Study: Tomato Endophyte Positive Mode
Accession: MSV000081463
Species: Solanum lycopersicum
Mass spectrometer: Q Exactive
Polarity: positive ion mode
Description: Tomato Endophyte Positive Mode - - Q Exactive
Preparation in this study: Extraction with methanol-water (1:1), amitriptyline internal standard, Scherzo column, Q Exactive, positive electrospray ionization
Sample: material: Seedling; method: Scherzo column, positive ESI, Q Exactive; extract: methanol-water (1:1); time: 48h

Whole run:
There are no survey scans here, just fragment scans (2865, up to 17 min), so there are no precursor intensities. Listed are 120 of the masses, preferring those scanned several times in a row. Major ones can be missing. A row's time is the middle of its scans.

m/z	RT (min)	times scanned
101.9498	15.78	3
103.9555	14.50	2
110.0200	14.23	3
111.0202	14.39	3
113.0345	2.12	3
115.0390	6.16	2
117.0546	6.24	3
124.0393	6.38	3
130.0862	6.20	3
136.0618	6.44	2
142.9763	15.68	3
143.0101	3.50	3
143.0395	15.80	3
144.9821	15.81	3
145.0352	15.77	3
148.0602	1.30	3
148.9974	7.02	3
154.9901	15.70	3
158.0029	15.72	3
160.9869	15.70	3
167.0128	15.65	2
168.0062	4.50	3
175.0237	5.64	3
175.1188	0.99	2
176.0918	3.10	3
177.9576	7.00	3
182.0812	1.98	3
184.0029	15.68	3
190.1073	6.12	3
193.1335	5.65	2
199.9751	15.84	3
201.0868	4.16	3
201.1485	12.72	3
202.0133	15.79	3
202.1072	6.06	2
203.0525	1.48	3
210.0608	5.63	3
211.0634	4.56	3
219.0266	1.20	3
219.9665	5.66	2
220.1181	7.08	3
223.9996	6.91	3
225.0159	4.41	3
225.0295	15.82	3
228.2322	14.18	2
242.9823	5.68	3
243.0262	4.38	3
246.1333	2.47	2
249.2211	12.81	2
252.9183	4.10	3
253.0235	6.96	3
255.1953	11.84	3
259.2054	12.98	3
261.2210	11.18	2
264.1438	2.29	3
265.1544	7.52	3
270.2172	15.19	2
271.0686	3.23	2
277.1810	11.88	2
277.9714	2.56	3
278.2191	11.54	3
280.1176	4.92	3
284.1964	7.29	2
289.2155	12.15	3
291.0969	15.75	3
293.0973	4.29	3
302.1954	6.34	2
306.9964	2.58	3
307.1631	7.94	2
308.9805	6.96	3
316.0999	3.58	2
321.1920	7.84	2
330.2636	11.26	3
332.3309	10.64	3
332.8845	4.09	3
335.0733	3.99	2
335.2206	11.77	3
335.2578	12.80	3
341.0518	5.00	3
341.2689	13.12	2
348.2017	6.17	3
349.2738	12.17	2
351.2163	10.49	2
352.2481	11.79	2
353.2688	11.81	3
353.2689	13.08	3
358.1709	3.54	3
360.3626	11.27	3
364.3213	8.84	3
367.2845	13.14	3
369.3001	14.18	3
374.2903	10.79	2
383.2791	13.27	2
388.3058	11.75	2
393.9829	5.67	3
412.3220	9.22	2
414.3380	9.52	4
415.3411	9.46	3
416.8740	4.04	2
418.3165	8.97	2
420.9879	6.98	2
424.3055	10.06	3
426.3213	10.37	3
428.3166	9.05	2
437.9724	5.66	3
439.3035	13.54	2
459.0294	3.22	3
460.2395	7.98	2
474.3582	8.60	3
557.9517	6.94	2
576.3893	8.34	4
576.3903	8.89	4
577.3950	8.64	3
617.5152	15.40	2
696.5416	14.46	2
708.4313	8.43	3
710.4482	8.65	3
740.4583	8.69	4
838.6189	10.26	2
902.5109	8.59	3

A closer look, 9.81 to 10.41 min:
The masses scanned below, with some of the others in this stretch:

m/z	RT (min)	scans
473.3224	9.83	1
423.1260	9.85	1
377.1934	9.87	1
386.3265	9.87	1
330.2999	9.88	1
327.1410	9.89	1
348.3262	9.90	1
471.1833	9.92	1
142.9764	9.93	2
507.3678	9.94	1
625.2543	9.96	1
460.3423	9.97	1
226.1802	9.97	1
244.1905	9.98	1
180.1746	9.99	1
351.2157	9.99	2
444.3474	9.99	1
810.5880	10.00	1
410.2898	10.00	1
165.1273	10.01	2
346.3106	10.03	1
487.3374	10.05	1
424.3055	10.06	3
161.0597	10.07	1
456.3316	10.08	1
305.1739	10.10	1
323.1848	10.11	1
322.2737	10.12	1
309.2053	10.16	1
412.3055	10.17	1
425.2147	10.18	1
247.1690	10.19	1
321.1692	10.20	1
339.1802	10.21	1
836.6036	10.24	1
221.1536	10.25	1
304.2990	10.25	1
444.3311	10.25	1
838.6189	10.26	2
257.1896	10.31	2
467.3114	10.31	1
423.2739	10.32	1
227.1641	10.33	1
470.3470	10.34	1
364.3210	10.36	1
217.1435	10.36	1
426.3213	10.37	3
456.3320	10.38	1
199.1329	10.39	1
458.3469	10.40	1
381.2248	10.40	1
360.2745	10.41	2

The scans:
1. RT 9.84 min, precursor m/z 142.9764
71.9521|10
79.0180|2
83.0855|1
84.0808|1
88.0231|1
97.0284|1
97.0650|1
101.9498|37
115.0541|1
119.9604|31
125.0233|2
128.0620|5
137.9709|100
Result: Likely inorganic or metal-containing ion.

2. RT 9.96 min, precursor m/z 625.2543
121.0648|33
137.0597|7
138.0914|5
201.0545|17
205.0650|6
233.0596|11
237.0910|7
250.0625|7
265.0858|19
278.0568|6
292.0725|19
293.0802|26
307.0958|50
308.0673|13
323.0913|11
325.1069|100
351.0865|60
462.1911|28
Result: Tentatively Grossamide or its isomer, COc1cc(C2Oc3c(OC)cc(C=CC(=O)NCCc4ccc(O)cc4)cc3C2C(=O)NCCc2ccc(O)cc2)ccc1O (C36H36N2O8, [M+H]+).
Ranked candidates for C36H36N2O8 [M+H]+:
- Grossamide or its isomer, COc1cc(C2Oc3c(OC)cc(C=CC(=O)NCCc4ccc(O)cc4)cc3C2C(=O)NCCc2ccc(O)cc2)ccc1O 0.54
- COc1cc(C=C(C(=O)NCCc2ccc(O)cc2)C(=Cc2ccc(O)c(OC)c2)C(=O)NCCc2ccc(O)cc2)ccc1O 0.03
- none of these 0.43
Annotated peaks:
- 121.0648 = C8H9O+
- 137.0597 = C8H9O2+
- 138.0914 = C8H12NO+
- 201.0545 = C12H9O3+
- 205.0650 = C15H9O+
- 233.0596 = C16H9O2+
- 237.0910 = C16H13O2+
- 265.0858 = C17H13O3+
- 292.0725 = C18H12O4+•
- 293.0802 = C18H13O4+
- 307.0958 = C19H15O4+
- 308.0673 = C18H12O5+•
- 323.0913 = C19H15O5+
- 325.1069 = C19H17O5+
- 351.0865 = C20H15O6+
- 462.1911 = C27H28NO6+

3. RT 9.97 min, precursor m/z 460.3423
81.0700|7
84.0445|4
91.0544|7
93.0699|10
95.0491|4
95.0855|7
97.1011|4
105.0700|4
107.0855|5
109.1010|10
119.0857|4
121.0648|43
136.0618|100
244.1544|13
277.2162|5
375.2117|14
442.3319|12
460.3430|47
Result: Ion formula C28H46NO4+; adduct and structure open.

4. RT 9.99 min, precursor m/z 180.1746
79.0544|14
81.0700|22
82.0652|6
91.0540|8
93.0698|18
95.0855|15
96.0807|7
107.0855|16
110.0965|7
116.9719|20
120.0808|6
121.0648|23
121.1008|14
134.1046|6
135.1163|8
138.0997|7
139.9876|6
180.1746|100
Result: Ion formula C12H22N+; adduct and structure open. May be an in-source fragment.
Annotated peaks:
- 79.0544 = C6H7+
- 81.0700 = C6H9+ (loss of C6H13N)
- 82.0652 = C5H8N+ (loss of C7H14)
- 91.0540 = C7H7+
- 93.0698 = C7H9+ (loss of C5H13N)
- 95.0855 = C7H11+ (loss of C5H11N)
- 96.0807 = C6H10N+ (loss of C6H12)
- 107.0855 = C8H11+ (loss of C4H11N)
- 110.0965 = C7H12N+ (loss of C5H10)
- 121.1008 = C9H13+ (loss of C3H9N)
- 135.1163 = C10H15+ (loss of C2H7N)
- 180.1746 = C12H22N+ precursor

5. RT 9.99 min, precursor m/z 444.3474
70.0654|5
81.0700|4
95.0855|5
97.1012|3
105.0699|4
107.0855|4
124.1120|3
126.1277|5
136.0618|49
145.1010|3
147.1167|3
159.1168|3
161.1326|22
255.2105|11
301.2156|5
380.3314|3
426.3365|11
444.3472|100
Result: Likely formula C28H45NO3 ([M+H]+, ion C28H46NO3+).
Ranked candidates for C28H45NO3 [M+H]+:
- CC1CCC2(OC3CC4C5CCC6CC(O)CCC6(C)C5CCC4(C)C3C2C)N(C=O)C1 0.19
- CC1CCC2(NC1)OC1CC3C4CCC5CC(OC=O)CCC5(C)C4CCC3(C)C1C2C (in silico) 0.07
- none of these 0.74
Annotated peaks:
- 70.0654 = C4H8N+
- 81.0700 = C6H9+
- 95.0855 = C7H11+
- 97.1012 = C7H13+
- 105.0699 = C8H9+
- 107.0855 = C8H11+
- 124.1120 = C8H14N+
- 126.1277 = C8H16N+
- 145.1010 = C11H13+
- 147.1167 = C11H15+
- 159.1168 = C12H15+
- 161.1326 = C12H17+
- 255.2105 = C19H27+
- 301.2156 = C20H29O2+
- 380.3314 = C27H42N+ (loss of CH2O2 + H2O)
- 426.3365 = C28H44NO2+ (loss of H2O)
- 444.3472 = C28H46NO3+ precursor

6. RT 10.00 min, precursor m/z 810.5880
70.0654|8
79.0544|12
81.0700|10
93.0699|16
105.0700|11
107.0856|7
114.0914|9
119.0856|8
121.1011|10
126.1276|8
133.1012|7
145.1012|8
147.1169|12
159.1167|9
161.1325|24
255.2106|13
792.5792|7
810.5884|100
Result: Neutral losses: H2O to 792.5792. Low-mass fragments fit 161.1325 C12H17+, 159.1167 C12H15+, 147.1169 C11H15+, 145.1012 C11H13+, 133.1012 C10H13+, 126.1276 C8H16N+, 121.1011 C9H13+, 119.0856 C9H11+, 114.0914 C6H12NO+, 107.0856 C8H11+, 105.0700 C8H9+, 93.0699 C7H9+, 81.0700 C6H9+, 79.0544 C6H7+, 70.0654 C4H8N+. Often a marker: 70.0654 (proline immonium); isomers are possible.

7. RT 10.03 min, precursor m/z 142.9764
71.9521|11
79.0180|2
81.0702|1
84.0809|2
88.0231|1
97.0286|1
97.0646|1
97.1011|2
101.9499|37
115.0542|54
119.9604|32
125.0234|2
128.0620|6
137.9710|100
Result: Likely inorganic or metal-containing ion.

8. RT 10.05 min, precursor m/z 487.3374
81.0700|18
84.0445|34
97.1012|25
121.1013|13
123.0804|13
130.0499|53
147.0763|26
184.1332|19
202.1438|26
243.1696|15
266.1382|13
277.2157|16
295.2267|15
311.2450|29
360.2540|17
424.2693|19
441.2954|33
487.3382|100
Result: Likely formula C25H46N2O7 ([M+H]+, ion C25H47N2O7+). Class: Carboxylic acids and derivatives.
Annotated peaks:
- 81.0700 = C6H9+
- 84.0445 = C4H6NO+
- 97.1012 = C7H13+
- 121.1013 = C9H13+
- 123.0804 = C8H11O+
- 130.0499 = C5H8NO3+
- 147.0763 = C5H11N2O3+
- 184.1332 = C10H18NO2+
- 202.1438 = C10H20NO3+
- 243.1696 = C12H23N2O3+
- 266.1382 = C14H20NO4+
- 277.2157 = C18H29O2+
- 295.2267 = C18H31O3+
- 360.2540 = C22H34NO3+
- 424.2693 = C23H38NO6+
- 441.2954 = C23H41N2O6+ (loss of C2H6O)
- 487.3382 = C25H47N2O7+ precursor

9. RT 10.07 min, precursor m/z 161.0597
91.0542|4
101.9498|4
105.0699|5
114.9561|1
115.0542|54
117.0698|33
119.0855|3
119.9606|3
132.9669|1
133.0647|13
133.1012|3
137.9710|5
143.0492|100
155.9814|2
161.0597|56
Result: Likely formula C10H8O2 ([M+H]+, ion C10H9O2+).
Annotated peaks:
- 91.0542 = C7H7+ (loss of C3H2O2)
- 105.0699 = C8H9+ (loss of C2O2)
- 115.0542 = C9H7+ (loss of CH2O2)
- 117.0698 = C9H9+ (loss of CO2)
- 133.0647 = C9H9O+ (loss of CO)
- 143.0492 = C10H7O+ (loss of H2O)
- 161.0597 = C10H9O2+ precursor

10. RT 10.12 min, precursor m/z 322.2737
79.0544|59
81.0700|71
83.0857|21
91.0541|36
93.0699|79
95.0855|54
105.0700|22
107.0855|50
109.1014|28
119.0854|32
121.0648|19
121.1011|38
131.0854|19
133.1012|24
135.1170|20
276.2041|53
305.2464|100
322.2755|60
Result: Ion formula C20H36NO2+; adduct and structure open. This scan alone may not settle the call.
Annotated peaks:
- 79.0544 = C6H7+
- 81.0700 = C6H9+
- 83.0857 = C6H11+
- 91.0541 = C7H7+
- 93.0699 = C7H9+
- 95.0855 = C7H11+
- 105.0700 = C8H9+
- 107.0855 = C8H11+
- 109.1014 = C8H13+
- 119.0854 = C9H11+
- 121.0648 = C8H9O+
- 121.1011 = C9H13+
- 131.0854 = C10H11+
- 133.1012 = C10H13+
- 135.1170 = C10H15+
- 305.2464 = C20H33O2+ (loss of NH3)
- 322.2755 = C20H36NO2+ precursor

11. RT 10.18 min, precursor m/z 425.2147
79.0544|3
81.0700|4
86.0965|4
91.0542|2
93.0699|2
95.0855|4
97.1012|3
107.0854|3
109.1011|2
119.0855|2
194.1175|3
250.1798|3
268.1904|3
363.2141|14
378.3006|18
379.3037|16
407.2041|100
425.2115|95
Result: Formula candidates: C17H33N2O10+ 0.17. Neutral losses: H2O to 407.2041.

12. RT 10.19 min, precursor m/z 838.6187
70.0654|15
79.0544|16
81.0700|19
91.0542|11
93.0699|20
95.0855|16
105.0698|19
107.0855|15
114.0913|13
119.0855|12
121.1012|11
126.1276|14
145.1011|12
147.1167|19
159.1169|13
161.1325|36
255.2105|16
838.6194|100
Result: Low-mass fragments fit 161.1325 C12H17+, 159.1169 C12H15+, 147.1167 C11H15+, 145.1011 C11H13+, 126.1276 C8H16N+, 121.1012 C9H13+, 119.0855 C9H11+, 114.0913 C6H12NO+, 107.0855 C8H11+, 105.0698 C8H9+, 95.0855 C7H11+, 93.0699 C7H9+, 91.0542 C7H7+, 81.0700 C6H9+, 79.0544 C6H7+, 70.0654 C4H8N+. Often a marker: 91.0542 (benzyl or tropylium), 70.0654 (proline immonium); isomers are possible.

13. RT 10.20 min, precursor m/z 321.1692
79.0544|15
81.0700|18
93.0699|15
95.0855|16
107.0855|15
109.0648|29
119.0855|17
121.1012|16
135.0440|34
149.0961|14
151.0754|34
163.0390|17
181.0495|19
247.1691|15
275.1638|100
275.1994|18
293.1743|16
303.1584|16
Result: Ion formula C18H25O5+; adduct and structure open.
Annotated peaks:
- 79.0544 = C6H7+
- 81.0700 = C6H9+
- 93.0699 = C7H9+
- 95.0855 = C7H11+
- 107.0855 = C8H11+
- 109.0648 = C7H9O+
- 119.0855 = C9H11+
- 121.1012 = C9H13+
- 135.0440 = C8H7O2+
- 149.0961 = C10H13O+
- 151.0754 = C9H11O2+
- 163.0390 = C9H7O3+
- 181.0495 = C9H9O4+
- 247.1691 = C16H23O2+ (loss of C2H2O3)
- 275.1638 = C17H23O3+ (loss of CH2O2)
- 293.1743 = C17H25O4+ (loss of CO)
- 303.1584 = C18H23O4+ (loss of H2O)

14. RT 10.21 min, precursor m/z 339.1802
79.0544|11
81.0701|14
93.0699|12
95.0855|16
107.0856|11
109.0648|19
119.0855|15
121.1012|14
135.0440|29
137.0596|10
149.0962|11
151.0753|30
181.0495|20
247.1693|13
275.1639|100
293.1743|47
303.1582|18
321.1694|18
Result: Ion formula C18H27O6+; adduct and structure open.
Annotated peaks:
- 79.0544 = C6H7+
- 81.0701 = C6H9+
- 93.0699 = C7H9+
- 95.0855 = C7H11+
- 107.0856 = C8H11+
- 109.0648 = C7H9O+
- 119.0855 = C9H11+
- 121.1012 = C9H13+
- 135.0440 = C8H7O2+
- 137.0596 = C8H9O2+
- 149.0962 = C10H13O+
- 151.0753 = C9H11O2+
- 181.0495 = C9H9O4+
- 247.1693 = C16H23O2+ (loss of C2H4O4)
- 275.1639 = C17H23O3+ (loss of CH2O2 + H2O)
- 293.1743 = C17H25O4+ (loss of CH2O2)
- 303.1582 = C18H23O4+ (loss of 2 H2O)
- 321.1694 = C18H25O5+ (loss of H2O)

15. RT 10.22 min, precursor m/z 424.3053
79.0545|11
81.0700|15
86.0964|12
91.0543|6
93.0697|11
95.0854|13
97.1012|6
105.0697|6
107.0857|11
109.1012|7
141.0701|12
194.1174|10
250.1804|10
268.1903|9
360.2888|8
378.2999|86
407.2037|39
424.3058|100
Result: Likely formula C24H41NO5 ([M+H]+, ion C24H42NO5+).
Annotated peaks:
- 79.0545 = C6H7+
- 81.0700 = C6H9+
- 86.0964 = C5H12N+
- 91.0543 = C7H7+
- 93.0697 = C7H9+
- 95.0854 = C7H11+
- 97.1012 = C7H13+
- 105.0697 = C8H9+
- 107.0857 = C8H11+
- 109.1012 = C8H13+
- 141.0701 = C11H9+
- 194.1174 = C11H16NO2+
- 250.1804 = C15H24NO2+
- 268.1903 = C15H26NO3+
- 360.2888 = C23H38NO2+ (loss of CH2O2 + H2O)
- 378.2999 = C23H40NO3+ (loss of CH2O2)
- 424.3058 = C24H42NO5+ precursor

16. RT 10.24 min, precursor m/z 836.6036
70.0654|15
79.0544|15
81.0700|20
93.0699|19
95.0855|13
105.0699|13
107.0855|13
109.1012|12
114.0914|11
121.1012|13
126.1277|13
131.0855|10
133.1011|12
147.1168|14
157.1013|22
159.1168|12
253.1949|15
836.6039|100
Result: Low-mass fragments fit 159.1168 C12H15+, 157.1013 C12H13+, 147.1168 C11H15+, 133.1011 C10H13+, 131.0855 C10H11+, 126.1277 C8H16N+, 121.1012 C9H13+, 114.0914 C6H12NO+, 109.1012 C8H13+, 107.0855 C8H11+, 105.0699 C8H9+, 95.0855 C7H11+, 93.0699 C7H9+, 81.0700 C6H9+, 79.0544 C6H7+, 70.0654 C4H8N+. Often a marker: 70.0654 (proline immonium); isomers are possible.

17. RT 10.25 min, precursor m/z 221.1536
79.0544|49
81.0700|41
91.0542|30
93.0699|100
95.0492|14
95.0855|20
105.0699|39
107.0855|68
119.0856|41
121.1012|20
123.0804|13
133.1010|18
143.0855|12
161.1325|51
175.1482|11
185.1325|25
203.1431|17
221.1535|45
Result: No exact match. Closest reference: Walleminone, C=C1CC(O)C(O)C(C)C(=O)CC2C1CC2(C)C ([M+H-H2O]+ 235.1693), shifted by -14.0157 (-CH2). That gives C14H21O2+. Treat the relationship as a lead only.
Annotated peaks:
- 79.0544 = C6H7+
- 81.0700 = C6H9+
- 91.0542 = C7H7+
- 93.0699 = C7H9+
- 95.0492 = C6H7O+
- 95.0855 = C7H11+
- 105.0699 = C8H9+
- 107.0855 = C8H11+
- 119.0856 = C9H11+
- 121.1012 = C9H13+
- 123.0804 = C8H11O+ (loss of C6H10O)
- 133.1010 = C10H13+ (loss of C4H8O2)
- 143.0855 = C11H11+
- 161.1325 = C12H17+ (loss of C2H4O2)
- 175.1482 = C13H19+ (loss of CH2O2)
- 185.1325 = C14H17+ (loss of 2 H2O)
- 203.1431 = C14H19O+ (loss of H2O)
- 221.1535 = C14H21O2+ precursor

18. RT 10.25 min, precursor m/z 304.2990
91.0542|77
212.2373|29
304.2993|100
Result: Benzododecinium, CCCCCCCCCCCC[N+](C)(C)Cc1ccccc1 or a close isomer (C21H38N, [M]+). Class: Benzene and substituted derivatives.
Annotated peaks:
- 91.0542 = C7H7+
- 212.2373 = C14H30N+ (loss of C7H8)
- 304.2993 = C21H38N+ precursor

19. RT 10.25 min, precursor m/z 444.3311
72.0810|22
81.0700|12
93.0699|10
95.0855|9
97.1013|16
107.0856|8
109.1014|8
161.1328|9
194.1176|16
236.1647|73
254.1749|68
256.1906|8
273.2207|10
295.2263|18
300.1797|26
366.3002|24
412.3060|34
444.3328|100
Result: Likely formula C24H45NO6 ([M+H]+, ion C24H46NO6+).
Annotated peaks:
- 72.0810 = C4H10N+
- 81.0700 = C6H9+
- 93.0699 = C7H9+
- 95.0855 = C7H11+
- 97.1013 = C7H13+
- 107.0856 = C8H11+
- 109.1014 = C8H13+
- 161.1328 = C12H17+
- 194.1176 = C11H16NO2+
- 236.1647 = C14H22NO2+
- 254.1749 = C14H24NO3+
- 256.1906 = C14H26NO3+
- 295.2263 = C18H31O3+
- 300.1797 = C15H26NO5+
- 366.3002 = C22H40NO3+ (loss of C2H6O3)
- 412.3060 = C23H42NO5+ (loss of CH4O)
- 444.3328 = C24H46NO6+ precursor

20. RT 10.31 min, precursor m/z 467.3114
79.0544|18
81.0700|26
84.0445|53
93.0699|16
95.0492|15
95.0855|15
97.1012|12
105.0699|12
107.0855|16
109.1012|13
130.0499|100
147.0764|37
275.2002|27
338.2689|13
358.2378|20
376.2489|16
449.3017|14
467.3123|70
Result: Ion formula C25H43N2O6+; adduct and structure open.
Annotated peaks:
- 79.0544 = C6H7+
- 81.0700 = C6H9+
- 84.0445 = C4H6NO+
- 93.0699 = C7H9+
- 95.0492 = C6H7O+
- 95.0855 = C7H11+
- 97.1012 = C7H13+
- 105.0699 = C8H9+
- 107.0855 = C8H11+
- 109.1012 = C8H13+
- 130.0499 = C5H8NO3+
- 147.0764 = C5H11N2O3+
- 275.2002 = C18H27O2+
- 338.2689 = C20H36NO3+
- 358.2378 = C22H32NO3+
- 376.2489 = C22H34NO4+ (loss of C3H9NO2)
- 449.3017 = C25H41N2O5+ (loss of H2O)
- 467.3123 = C25H43N2O6+ precursor

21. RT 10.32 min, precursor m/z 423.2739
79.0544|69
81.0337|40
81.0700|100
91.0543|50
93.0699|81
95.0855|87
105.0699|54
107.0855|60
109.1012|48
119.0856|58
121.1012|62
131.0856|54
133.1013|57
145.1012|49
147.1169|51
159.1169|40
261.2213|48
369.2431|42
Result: Ion formula C24H39O6+; adduct and structure open.
Annotated peaks:
- 79.0544 = C6H7+
- 81.0337 = C5H5O+
- 81.0700 = C6H9+
- 91.0543 = C7H7+
- 93.0699 = C7H9+
- 95.0855 = C7H11+
- 105.0699 = C8H9+
- 107.0855 = C8H11+
- 109.1012 = C8H13+
- 119.0856 = C9H11+
- 121.1012 = C9H13+
- 131.0856 = C10H11+
- 133.1013 = C10H13+
- 145.1012 = C11H13+
- 147.1169 = C11H15+
- 159.1169 = C12H15+
- 261.2213 = C18H29O+
- 369.2431 = C24H33O3+ (loss of 3 H2O)

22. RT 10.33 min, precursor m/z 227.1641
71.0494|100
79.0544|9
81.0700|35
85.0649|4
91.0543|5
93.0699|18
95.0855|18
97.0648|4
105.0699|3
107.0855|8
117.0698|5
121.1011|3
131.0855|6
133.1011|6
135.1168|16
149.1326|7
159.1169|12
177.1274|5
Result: Ion formula C13H23O3+; adduct and structure open.
Annotated peaks:
- 71.0494 = C4H7O+
- 79.0544 = C6H7+
- 81.0700 = C6H9+
- 85.0649 = C5H9O+
- 91.0543 = C7H7+
- 93.0699 = C7H9+
- 95.0855 = C7H11+
- 97.0648 = C6H9O+
- 107.0855 = C8H11+
- 117.0698 = C9H9+
- 131.0855 = C10H11+
- 133.1011 = C10H13+
- 135.1168 = C10H15+ (loss of C3H8O3)
- 149.1326 = C11H17+ (loss of C2H6O3)
- 159.1169 = C12H15+
- 177.1274 = C12H17O+

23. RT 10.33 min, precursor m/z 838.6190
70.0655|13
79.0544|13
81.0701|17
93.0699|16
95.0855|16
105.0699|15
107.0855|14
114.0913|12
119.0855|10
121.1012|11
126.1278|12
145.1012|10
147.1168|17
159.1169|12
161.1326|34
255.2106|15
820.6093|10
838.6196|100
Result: Neutral losses: H2O to 820.6093. Low-mass fragments fit 161.1326 C12H17+, 159.1169 C12H15+, 147.1168 C11H15+, 145.1012 C11H13+, 126.1278 C8H16N+, 121.1012 C9H13+, 119.0855 C9H11+, 114.0913 C6H12NO+, 107.0855 C8H11+, 105.0699 C8H9+, 95.0855 C7H11+, 93.0699 C7H9+, 81.0701 C6H9+, 79.0544 C6H7+, 70.0655 C4H8N+. Often a marker: 70.0655 (proline immonium); isomers are possible.

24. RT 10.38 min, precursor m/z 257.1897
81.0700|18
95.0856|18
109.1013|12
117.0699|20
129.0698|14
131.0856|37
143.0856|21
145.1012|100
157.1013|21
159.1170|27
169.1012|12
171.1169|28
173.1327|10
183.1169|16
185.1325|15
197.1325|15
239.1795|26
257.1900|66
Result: Ion formula C18H25O+; adduct and structure open.
Annotated peaks:
- 81.0700 = C6H9+
- 95.0856 = C7H11+
- 109.1013 = C8H13+
- 117.0699 = C9H9+
- 129.0698 = C10H9+
- 131.0856 = C10H11+
- 143.0856 = C11H11+
- 145.1012 = C11H13+
- 157.1013 = C12H13+
- 159.1170 = C12H15+ (loss of C6H10O)
- 169.1012 = C13H13+ (loss of C5H12O)
- 171.1169 = C13H15+ (loss of C5H10O)
- 173.1327 = C13H17+ (loss of C5H8O)
- 183.1169 = C14H15+ (loss of C4H10O)
- 185.1325 = C14H17+ (loss of C4H8O)
- 197.1325 = C15H17+ (loss of C3H8O)
- 239.1795 = C18H23+ (loss of H2O)
- 257.1900 = C18H25O+ precursor

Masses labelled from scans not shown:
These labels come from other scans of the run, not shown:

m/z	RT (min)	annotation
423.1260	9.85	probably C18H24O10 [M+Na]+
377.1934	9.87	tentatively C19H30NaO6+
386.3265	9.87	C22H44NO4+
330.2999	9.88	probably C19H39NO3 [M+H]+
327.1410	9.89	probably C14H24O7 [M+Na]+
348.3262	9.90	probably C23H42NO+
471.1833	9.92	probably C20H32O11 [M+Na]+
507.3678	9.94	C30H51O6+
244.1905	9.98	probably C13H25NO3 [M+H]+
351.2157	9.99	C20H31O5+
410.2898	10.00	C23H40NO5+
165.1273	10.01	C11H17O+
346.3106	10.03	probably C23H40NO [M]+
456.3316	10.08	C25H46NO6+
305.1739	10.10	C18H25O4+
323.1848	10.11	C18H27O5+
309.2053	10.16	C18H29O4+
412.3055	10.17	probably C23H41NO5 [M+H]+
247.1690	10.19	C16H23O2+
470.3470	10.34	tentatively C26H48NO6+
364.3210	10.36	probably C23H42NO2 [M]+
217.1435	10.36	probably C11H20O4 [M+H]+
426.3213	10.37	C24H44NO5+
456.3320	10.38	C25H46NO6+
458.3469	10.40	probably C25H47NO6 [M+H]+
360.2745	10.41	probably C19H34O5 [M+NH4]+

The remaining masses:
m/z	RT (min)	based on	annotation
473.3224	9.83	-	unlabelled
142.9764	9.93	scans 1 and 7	probably an inorganic or metal-containing ion
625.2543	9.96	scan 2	tentatively Grossamide or its isomer, C36H36N2O8 [M+H]+
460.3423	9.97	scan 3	probably C28H46NO4+
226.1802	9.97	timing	probably [M+H-H2O]+ of the molecule that gives 244.1905 (C13H25NO3)
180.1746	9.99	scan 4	C12H22N+
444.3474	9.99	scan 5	probably C28H45NO3 [M+H]+
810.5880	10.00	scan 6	unlabelled
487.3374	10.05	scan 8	probably C25H46N2O7 [M+H]+
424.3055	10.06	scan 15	probably C24H41NO5 [M+H]+
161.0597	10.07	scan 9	probably C10H8O2 [M+H]+
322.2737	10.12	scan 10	probably C20H36NO2+
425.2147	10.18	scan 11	unlabelled
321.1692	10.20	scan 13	C18H25O5+
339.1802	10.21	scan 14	C18H27O6+
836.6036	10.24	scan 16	unlabelled
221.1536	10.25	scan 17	C14H21O2+
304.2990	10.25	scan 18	Benzododecinium or an isomer, C21H38N [M]+, usually a lab contaminant
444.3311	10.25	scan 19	probably C24H45NO6 [M+H]+
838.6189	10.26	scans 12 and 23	unlabelled
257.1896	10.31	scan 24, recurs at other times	C18H25O+ (perhaps background, or a peak's tail)
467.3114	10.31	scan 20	C25H43N2O6+
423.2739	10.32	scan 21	C24H39O6+
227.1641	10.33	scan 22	C13H23O3+
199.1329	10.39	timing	probably [M+H-H2O]+ of the molecule that gives 217.1435 (C11H20O4)
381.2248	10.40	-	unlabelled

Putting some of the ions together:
- At 9.98 min, 2 masses probably come from one molecule, C13H25NO3: 244.1905 [M+H]+ and 226.1802 [M+H-H2O]+.
- At 10.36 min, 2 masses probably come from one molecule, C11H20O4: 217.1435 [M+H]+ and 199.1329 [M+H-H2O]+.